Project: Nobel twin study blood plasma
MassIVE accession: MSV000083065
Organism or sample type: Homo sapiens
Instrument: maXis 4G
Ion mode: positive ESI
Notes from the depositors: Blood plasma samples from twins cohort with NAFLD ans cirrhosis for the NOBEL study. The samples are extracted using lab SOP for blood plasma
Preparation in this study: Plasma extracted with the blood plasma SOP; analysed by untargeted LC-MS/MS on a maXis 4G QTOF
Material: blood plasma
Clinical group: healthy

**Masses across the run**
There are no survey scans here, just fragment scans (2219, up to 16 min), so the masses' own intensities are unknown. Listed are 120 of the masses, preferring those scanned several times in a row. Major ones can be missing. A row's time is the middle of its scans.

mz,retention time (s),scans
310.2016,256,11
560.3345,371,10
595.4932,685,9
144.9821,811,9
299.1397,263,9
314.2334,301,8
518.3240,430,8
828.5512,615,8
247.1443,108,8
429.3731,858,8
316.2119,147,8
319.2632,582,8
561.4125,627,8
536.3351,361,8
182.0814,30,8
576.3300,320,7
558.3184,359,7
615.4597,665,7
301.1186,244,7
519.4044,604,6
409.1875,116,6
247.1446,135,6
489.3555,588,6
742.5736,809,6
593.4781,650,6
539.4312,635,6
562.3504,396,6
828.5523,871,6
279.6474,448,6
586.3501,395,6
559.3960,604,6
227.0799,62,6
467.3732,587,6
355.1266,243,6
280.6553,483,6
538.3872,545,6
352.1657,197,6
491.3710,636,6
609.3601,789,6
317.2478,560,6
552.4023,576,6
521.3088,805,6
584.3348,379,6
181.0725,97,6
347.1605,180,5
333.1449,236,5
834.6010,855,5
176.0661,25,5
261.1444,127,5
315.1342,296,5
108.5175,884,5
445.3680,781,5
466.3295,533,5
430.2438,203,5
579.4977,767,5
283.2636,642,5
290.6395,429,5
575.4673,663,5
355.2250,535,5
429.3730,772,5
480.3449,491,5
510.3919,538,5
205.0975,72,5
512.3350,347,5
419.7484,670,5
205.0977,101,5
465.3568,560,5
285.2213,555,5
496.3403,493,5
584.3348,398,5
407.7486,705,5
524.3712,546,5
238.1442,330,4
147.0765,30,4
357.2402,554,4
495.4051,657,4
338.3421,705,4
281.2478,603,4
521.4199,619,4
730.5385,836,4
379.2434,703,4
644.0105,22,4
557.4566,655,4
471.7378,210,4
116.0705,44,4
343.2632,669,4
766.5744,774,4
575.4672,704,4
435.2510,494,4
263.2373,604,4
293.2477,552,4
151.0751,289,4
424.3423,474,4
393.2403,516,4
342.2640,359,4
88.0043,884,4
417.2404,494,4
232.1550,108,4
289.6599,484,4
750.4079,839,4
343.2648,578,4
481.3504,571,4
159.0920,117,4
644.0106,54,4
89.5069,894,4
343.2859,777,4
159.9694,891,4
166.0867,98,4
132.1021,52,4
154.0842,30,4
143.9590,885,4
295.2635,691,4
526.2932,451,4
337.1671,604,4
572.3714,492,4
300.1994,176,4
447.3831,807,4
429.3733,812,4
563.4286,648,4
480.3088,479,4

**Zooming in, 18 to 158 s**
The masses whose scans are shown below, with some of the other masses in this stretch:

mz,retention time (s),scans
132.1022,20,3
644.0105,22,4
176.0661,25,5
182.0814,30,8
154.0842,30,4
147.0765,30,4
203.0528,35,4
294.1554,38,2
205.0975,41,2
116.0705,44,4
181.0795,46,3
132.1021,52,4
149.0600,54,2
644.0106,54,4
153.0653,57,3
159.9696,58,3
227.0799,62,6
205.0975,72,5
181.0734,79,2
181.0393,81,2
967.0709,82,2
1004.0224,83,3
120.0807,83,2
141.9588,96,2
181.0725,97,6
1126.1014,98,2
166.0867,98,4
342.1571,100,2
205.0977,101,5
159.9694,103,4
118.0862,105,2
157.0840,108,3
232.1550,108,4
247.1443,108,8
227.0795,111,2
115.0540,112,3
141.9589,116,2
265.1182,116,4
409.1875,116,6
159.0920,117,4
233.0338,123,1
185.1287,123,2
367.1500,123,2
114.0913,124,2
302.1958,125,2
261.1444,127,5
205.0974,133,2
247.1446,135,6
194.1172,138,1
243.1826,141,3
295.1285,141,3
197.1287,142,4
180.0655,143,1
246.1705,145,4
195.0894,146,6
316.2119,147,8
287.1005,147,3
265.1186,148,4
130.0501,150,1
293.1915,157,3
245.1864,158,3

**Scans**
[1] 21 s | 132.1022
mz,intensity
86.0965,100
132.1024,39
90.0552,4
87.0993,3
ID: Likely formula C6H13NO2 ([M+H]+, ion C6H14NO2+). Confidence 0.99. Class: Carboxylic acids and derivatives.
Fragment ions: 86.0965 C5H12N+ (CH2O2 lost); 90.0552 C3H8NO2+ (C3H6 lost); 132.1024 precursor
Structure candidates for C6H13NO2 [M+H]+, most likely first: 2-(propylamino)propanoic acid, CCCNC(C)C(=O)O: 0.10; Leucine, CC(C)CC(N)C(=O)O: 0.09; not listed: 0.81

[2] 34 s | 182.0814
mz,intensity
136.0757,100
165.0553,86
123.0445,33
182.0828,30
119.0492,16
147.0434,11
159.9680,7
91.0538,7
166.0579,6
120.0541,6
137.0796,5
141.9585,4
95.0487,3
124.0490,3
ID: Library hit: Tyrosine; C9H11NO3; [M+H]+; C(=O)(O)C(N)Cc1ccc(O)cc1. Class: Organic acids and derivatives > Carboxylic acids and derivatives.
Fragment ions: 91.0538 C7H7+ (C2H5NO3 lost); 95.0487 C6H7O+ (C3H5NO2 lost); 119.0492 C8H7O+ (CH5NO2 lost); 123.0445 C7H7O2+ (C2H5NO lost); 136.0757 C8H10NO+ (CH2O2 lost); 147.0434 C9H7O2+ (H2O + NH3 lost); 165.0553 C9H9O3+ (NH3 lost); 182.0828 precursor

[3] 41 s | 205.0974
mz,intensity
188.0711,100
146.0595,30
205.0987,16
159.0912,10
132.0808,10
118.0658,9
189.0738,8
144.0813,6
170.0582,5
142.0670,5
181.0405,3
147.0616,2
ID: Neutral formula C11H12N2O2 ([M+H]+); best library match Tryptophan, SMILES NC(Cc1c[nH]c2ccccc12)C(=O)O. Alternative with the same formula: O=C(O)CNCc1c[nH]c2ccccc12. Belongs to Organoheterocyclic compounds / Indoles and derivatives.
Fragment ions: 118.0658 C8H8N+ (C3H5NO2 lost); 132.0808 C9H10N+ (C2H3NO2 lost); 144.0813 C10H10N+ (CH3NO2 lost); 146.0595 C9H8NO+ (C2H5NO lost); 159.0912 C10H11N2+ (CH2O2 lost); 188.0711 C11H10NO2+ (NH3 lost); 205.0987 precursor

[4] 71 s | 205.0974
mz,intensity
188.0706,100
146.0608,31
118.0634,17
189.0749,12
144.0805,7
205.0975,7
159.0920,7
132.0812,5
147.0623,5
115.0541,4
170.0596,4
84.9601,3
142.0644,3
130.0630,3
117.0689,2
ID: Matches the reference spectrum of Tryptophan. Formula C11H12N2O2, ion [M+H]+, structure NC(Cc1c[nH]c2ccccc12)C(=O)O. The spectrum does not separate it from O=C(O)CNCc1c[nH]c2ccccc12. Compound class: Organoheterocyclic compounds / Indoles and derivatives.
Fragment ions: 115.0541 C9H7+ (C2H6N2O2 lost); 132.0812 C9H10N+ (C2H3NO2 lost); 142.0644 C10H8N+ (CH5NO2 lost); 144.0805 C10H10N+ (CH3NO2 lost); 146.0608 C9H8NO+ (C2H5NO lost); 159.0920 C10H11N2+ (CH2O2 lost); 170.0596 C11H8NO+ (H2O + NH3 lost); 188.0706 C11H10NO2+ (NH3 lost); 205.0975 precursor

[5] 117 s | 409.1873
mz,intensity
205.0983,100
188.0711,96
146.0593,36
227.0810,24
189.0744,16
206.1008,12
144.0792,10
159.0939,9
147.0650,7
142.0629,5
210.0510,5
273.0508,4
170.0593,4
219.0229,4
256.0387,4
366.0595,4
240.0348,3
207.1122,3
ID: The ion is C22H25N4O4+. Confidence 1.00.
Fragment ions: 170.0593 C11H8NO+; 188.0711 C11H10NO2+; 205.0983 C11H13N2O2+; 210.0510 C8H8N3O4+ (C14H17N lost); 227.0810 C13H11N2O2+ (C9H14N2O2 lost)

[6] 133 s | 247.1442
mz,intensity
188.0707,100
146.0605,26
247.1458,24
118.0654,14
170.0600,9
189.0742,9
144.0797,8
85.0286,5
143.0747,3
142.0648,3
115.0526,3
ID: The ion is C14H19N2O2+. Confidence 1.00. Class: Carboxylic acids and derivatives.
Fragment ions: 85.0286 C4H5O2+ (C10H14N2 lost); 118.0654 C8H8N+ (C6H11NO2 lost); 146.0605 C9H8NO+ (C5H11NO lost); 170.0600 C11H8NO+; 188.0707 C11H10NO2+ (C3H9N lost); 247.1458 precursor

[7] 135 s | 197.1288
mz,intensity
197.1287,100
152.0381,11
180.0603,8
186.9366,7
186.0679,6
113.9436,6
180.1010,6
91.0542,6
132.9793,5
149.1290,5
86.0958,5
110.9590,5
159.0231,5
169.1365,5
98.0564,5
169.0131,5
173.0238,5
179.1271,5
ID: Tentative composition C10H17N2O2+. This scan alone may not settle the call.

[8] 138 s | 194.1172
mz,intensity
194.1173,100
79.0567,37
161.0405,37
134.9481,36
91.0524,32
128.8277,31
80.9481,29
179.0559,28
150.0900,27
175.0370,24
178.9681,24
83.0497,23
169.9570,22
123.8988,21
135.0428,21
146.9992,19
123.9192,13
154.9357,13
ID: Tentative composition C11H16NO2+. This scan alone may not settle the call. Some main peaks are unassigned, so the spectrum may be mixed.

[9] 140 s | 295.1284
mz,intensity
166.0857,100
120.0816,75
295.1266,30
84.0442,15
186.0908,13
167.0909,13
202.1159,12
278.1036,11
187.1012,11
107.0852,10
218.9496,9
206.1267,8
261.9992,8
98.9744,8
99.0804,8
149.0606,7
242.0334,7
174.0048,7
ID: Tentatively Glutamylphenylalanine, NC(CCC(=O)NC(Cc1ccccc1)C(=O)O)C(=O)O (C14H18N2O5, [M+H]+). Confidence 0.56. Class: Carboxylic acids and derivatives.
Fragment ions: 84.0442 C4H6NO+; 99.0804 C6H11O+ (C8H8N2O4 lost); 107.0852 C8H11+ (C6H8N2O5 lost); 120.0816 C8H10N+ (C6H9NO5 lost); 149.0606 C9H9O2+ (C5H10N2O3 lost); 166.0857 C9H12NO2+ (C5H7NO3 lost); 186.0908 C12H12NO+ (C2H7NO4 lost); 295.1266 precursor
Structure candidates for C14H18N2O5 [M+H]+, most likely first: Glutamylphenylalanine, NC(CCC(=O)NC(Cc1ccccc1)C(=O)O)C(=O)O: 0.56; not listed: 0.44

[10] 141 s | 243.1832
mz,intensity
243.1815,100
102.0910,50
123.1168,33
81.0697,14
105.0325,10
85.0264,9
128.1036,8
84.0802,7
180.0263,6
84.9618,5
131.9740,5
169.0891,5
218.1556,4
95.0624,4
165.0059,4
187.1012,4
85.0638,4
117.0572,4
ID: Fragments with one fitting formula: 123.1168 C9H15+, 81.0697 C6H9+.

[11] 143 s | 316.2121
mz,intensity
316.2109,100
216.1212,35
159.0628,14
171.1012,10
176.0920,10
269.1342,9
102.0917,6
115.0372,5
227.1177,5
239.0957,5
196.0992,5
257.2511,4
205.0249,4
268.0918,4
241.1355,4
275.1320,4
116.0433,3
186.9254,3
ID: Likely formula C16H29NO5 ([M+H]+, ion C16H30NO5+).

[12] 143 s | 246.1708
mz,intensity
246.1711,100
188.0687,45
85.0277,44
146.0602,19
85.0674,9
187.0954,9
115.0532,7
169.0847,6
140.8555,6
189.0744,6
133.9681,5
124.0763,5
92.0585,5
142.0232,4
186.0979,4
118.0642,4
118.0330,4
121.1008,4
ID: The ion is C12H24NO4+. This scan alone may not settle the call.

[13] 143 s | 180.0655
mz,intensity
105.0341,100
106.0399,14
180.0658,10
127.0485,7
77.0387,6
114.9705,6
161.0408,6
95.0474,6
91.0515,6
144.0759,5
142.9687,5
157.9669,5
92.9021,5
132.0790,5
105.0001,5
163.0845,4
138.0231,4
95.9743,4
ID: The ion is C9H10NO3+. Confidence 0.98. Class: Benzene and substituted derivatives. This scan alone may not settle the call.
Fragment ions: 77.0387 C6H5+ (C3H5NO3 lost); 105.0341 C7H5O+ (C2H5NO2 lost); 180.0658 precursor

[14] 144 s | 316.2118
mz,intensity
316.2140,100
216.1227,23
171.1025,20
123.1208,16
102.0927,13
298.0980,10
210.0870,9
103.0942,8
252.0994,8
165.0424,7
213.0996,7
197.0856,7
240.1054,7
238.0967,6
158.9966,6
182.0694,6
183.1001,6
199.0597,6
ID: Tentative composition C16H30NO5+.

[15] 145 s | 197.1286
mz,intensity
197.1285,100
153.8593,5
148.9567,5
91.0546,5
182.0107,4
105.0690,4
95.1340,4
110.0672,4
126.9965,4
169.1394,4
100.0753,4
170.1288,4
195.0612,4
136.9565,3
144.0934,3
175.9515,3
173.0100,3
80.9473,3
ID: Tentative composition C10H17N2O2+.

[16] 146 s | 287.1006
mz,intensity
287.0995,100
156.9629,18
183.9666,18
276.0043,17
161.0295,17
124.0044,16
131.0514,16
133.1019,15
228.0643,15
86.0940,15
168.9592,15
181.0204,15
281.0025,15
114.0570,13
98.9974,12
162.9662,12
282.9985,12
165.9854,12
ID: Tentative composition C13H16N2NaO4+. This scan alone may not settle the call. Some main peaks are unassigned, so the spectrum may be mixed.

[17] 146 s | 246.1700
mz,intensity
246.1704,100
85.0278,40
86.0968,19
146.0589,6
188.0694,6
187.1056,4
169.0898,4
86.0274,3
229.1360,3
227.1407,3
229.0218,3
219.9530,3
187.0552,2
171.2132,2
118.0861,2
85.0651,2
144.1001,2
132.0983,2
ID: The ion is C12H24NO4+. Confidence 0.98.
Fragment ions: 85.0278 C4H5O2+ (C8H19NO2 lost); 85.0651 C5H9O+ (C7H15NO3 lost); 86.0968 C5H12N+ (C7H12O4 lost); 118.0861 C5H12NO2+ (C7H12O2 lost); 246.1704 precursor

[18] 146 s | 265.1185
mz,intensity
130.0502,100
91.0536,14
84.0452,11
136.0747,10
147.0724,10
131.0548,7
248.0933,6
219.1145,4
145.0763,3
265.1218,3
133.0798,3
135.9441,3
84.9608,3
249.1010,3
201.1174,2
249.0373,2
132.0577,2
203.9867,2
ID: Tentatively Phenylacetylglutamine, NC(=O)CCC(NC(=O)Cc1ccccc1)C(=O)O (C13H16N2O4, [M+H]+). Confidence 0.52. Class: Carboxylic acids and derivatives. This scan alone may not settle the call.
Fragment ions: 84.0452 C4H6NO+ (C9H11NO3 lost); 91.0536 C7H7+ (C6H10N2O4 lost); 130.0502 C5H8NO3+ (C8H9NO lost)
Structure candidates for C13H16N2O4 [M+H]+, most likely first: Phenylacetylglutamine, NC(=O)CCC(NC(=O)Cc1ccccc1)C(=O)O: 0.52; not listed: 0.48

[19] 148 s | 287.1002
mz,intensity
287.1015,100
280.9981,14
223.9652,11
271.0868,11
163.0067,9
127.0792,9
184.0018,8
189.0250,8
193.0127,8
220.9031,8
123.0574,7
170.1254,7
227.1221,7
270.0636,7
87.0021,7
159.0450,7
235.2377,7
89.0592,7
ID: Comes out with scan 18, and together they fit one molecule, C13H16N2O4, as [M+H]+ there and [M+Na]+ here. So this ion is probably C13H16N2NaO4+.

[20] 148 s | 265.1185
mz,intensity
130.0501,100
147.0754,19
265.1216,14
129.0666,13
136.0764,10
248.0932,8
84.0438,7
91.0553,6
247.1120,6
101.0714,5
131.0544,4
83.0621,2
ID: C13H16N2O4, seen as [M+H]+. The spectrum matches Phenylacetylglutamine, N=C(O)CCC(N=C(O)Cc1ccccc1)C(=O)O (MSI level 2). (Carboxylic acids and derivatives).
Fragment ions: 84.0438 C4H6NO+ (C9H11NO3 lost); 101.0714 C4H9N2O+ (C9H8O3 lost); 129.0666 C5H9N2O2+ (C8H8O2 lost); 130.0501 C5H8NO3+ from *C(CCC(=N)O)C(=O)O; 136.0764 C8H10NO+ from *N=C(O)Cc1ccccc1; 265.1216 precursor

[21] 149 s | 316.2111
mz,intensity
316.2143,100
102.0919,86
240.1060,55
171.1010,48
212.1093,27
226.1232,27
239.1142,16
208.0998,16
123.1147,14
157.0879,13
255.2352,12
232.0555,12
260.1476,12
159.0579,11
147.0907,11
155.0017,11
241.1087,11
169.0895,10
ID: Losses from the precursor: C4H8 to 260.1476. Fragments with one fitting formula: 102.0919 C5H12NO+.

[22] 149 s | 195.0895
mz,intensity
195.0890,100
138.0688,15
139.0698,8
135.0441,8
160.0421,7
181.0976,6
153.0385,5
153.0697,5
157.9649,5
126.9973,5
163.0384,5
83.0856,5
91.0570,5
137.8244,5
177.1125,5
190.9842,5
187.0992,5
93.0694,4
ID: Fragments with one fitting formula: 83.0856 C6H11+.

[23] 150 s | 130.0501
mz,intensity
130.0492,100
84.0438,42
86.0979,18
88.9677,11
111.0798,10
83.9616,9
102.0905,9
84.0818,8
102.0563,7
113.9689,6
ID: The ion is C5H8NO3+. This scan alone may not settle the call.

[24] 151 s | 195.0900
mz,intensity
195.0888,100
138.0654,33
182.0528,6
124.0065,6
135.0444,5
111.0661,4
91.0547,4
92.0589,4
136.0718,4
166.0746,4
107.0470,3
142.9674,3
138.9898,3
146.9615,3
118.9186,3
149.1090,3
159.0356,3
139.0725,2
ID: Fragments with one fitting formula: 91.0547 C7H7+.

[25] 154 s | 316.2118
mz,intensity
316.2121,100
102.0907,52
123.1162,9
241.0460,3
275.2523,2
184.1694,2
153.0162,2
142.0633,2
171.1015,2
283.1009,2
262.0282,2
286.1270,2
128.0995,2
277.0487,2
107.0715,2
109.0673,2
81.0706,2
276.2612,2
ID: Tentative composition C16H30NO5+. Confidence 0.55.
Fragment ions: 102.0907 C5H12NO+; 123.1162 C9H15+ (C7H15NO5 lost); 184.1694 C11H22NO+ (C5H8O4 lost); 316.2121 precursor
Structure candidates for C16H29NO5 [M+H]+, most likely first: COC(=O)CCC(=O)OCCN1C(C)(C)CC(O)CC1(C)C: 0.14; C=C(CC(=O)OC)OOCCN1C(C)(C)CC(O)CC1(C)C: 0.05; not listed: 0.81

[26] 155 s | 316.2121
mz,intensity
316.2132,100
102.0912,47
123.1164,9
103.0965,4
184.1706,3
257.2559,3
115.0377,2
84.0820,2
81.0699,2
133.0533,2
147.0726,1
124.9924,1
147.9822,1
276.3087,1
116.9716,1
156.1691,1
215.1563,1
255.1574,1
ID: Likely formula C16H29NO5 ([M+H]+, ion C16H30NO5+). This scan alone may not settle the call. Confidence 0.74.
Fragment ions: 102.0912 C5H12NO+; 123.1164 C9H15+ (C7H15NO5 lost); 184.1706 C11H22NO+ (C5H8O4 lost); 316.2132 precursor
Structure candidates for C16H29NO5 [M+H]+, most likely first: COC(=O)CCC(=O)OCCN1C(C)(C)CC(O)CC1(C)C: 0.16; not listed: 0.84

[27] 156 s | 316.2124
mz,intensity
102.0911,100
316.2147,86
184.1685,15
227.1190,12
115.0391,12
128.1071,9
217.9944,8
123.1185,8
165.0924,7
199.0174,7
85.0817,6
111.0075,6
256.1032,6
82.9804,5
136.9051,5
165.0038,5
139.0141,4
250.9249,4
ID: Fragments with one fitting formula: 128.1071 C7H14NO+, 115.0391 C5H7O3+, 111.0075 C5H3O3+, 102.0911 C5H12NO+. Tentative formulas, best first: C16H30NO5+ 0.17.

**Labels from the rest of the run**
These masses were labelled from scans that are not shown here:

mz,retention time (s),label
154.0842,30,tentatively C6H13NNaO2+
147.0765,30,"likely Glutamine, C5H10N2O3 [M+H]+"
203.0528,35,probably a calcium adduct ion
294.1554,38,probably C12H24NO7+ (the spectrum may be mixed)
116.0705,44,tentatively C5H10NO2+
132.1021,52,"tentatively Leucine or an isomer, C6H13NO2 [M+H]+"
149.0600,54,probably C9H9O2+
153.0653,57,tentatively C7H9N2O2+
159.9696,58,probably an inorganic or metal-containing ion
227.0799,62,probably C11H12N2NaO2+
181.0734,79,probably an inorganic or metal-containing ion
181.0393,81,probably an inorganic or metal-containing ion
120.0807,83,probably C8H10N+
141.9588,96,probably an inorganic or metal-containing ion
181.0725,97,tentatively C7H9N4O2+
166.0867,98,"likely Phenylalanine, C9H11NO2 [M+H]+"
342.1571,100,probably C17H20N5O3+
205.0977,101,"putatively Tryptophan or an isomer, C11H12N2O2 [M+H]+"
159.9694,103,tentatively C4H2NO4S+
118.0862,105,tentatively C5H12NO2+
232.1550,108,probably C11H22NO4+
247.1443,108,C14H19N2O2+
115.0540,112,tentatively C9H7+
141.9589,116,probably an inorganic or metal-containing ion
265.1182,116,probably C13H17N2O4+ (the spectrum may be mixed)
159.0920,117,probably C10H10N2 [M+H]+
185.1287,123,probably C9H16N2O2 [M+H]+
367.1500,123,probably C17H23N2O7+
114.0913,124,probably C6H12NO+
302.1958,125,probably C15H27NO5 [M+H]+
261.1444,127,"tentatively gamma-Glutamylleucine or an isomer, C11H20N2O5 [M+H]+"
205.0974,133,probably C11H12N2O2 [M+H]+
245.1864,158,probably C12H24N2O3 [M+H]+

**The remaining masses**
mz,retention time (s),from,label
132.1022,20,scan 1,probably C6H13NO2 [M+H]+
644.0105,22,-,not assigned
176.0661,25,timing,probably [M+2Na-H]+ of the molecule that gives 132.1022 (C6H13NO2)
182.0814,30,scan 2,"putatively Tyrosine, C9H11NO3 [M+H]+"
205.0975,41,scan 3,"putatively Tryptophan or an isomer, C11H12N2O2 [M+H]+"
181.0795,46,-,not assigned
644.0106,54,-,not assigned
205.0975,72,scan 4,"putatively Tryptophan or an isomer, C11H12N2O2 [M+H]+"
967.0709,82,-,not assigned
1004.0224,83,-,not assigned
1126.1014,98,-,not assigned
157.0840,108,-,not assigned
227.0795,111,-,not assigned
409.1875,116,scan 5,C22H25N4O4+
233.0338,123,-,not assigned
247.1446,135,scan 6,C14H19N2O2+
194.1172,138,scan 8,tentatively C11H16NO2+ (the spectrum may be mixed)
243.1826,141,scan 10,not assigned
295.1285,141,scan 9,"tentatively Glutamylphenylalanine, C14H18N2O5 [M+H]+"
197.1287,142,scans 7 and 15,tentatively C10H17N2O2+
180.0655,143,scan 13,probably C9H10NO3+
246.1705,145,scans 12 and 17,probably C12H24NO4+
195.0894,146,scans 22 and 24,not assigned
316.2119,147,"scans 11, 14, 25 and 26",probably C16H29NO5 [M+H]+
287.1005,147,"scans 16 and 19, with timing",probably [M+Na]+ of the molecule that gives 265.1186 (putatively Phenylacetylglutamine)
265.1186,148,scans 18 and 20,"putatively Phenylacetylglutamine, C13H16N2O4 [M+H]+"
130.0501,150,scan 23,probably C5H8NO3+
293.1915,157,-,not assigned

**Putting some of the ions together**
- At 20 s, 2 masses probably come from one molecule, C6H13NO2: 132.1022 [M+H]+ and 176.0661 [M+2Na-H]+.
- At 148 s, 2 masses probably come from one molecule, putatively Phenylacetylglutamine (C13H16N2O4): 265.1186 [M+H]+ and 287.1005 [M+Na]+.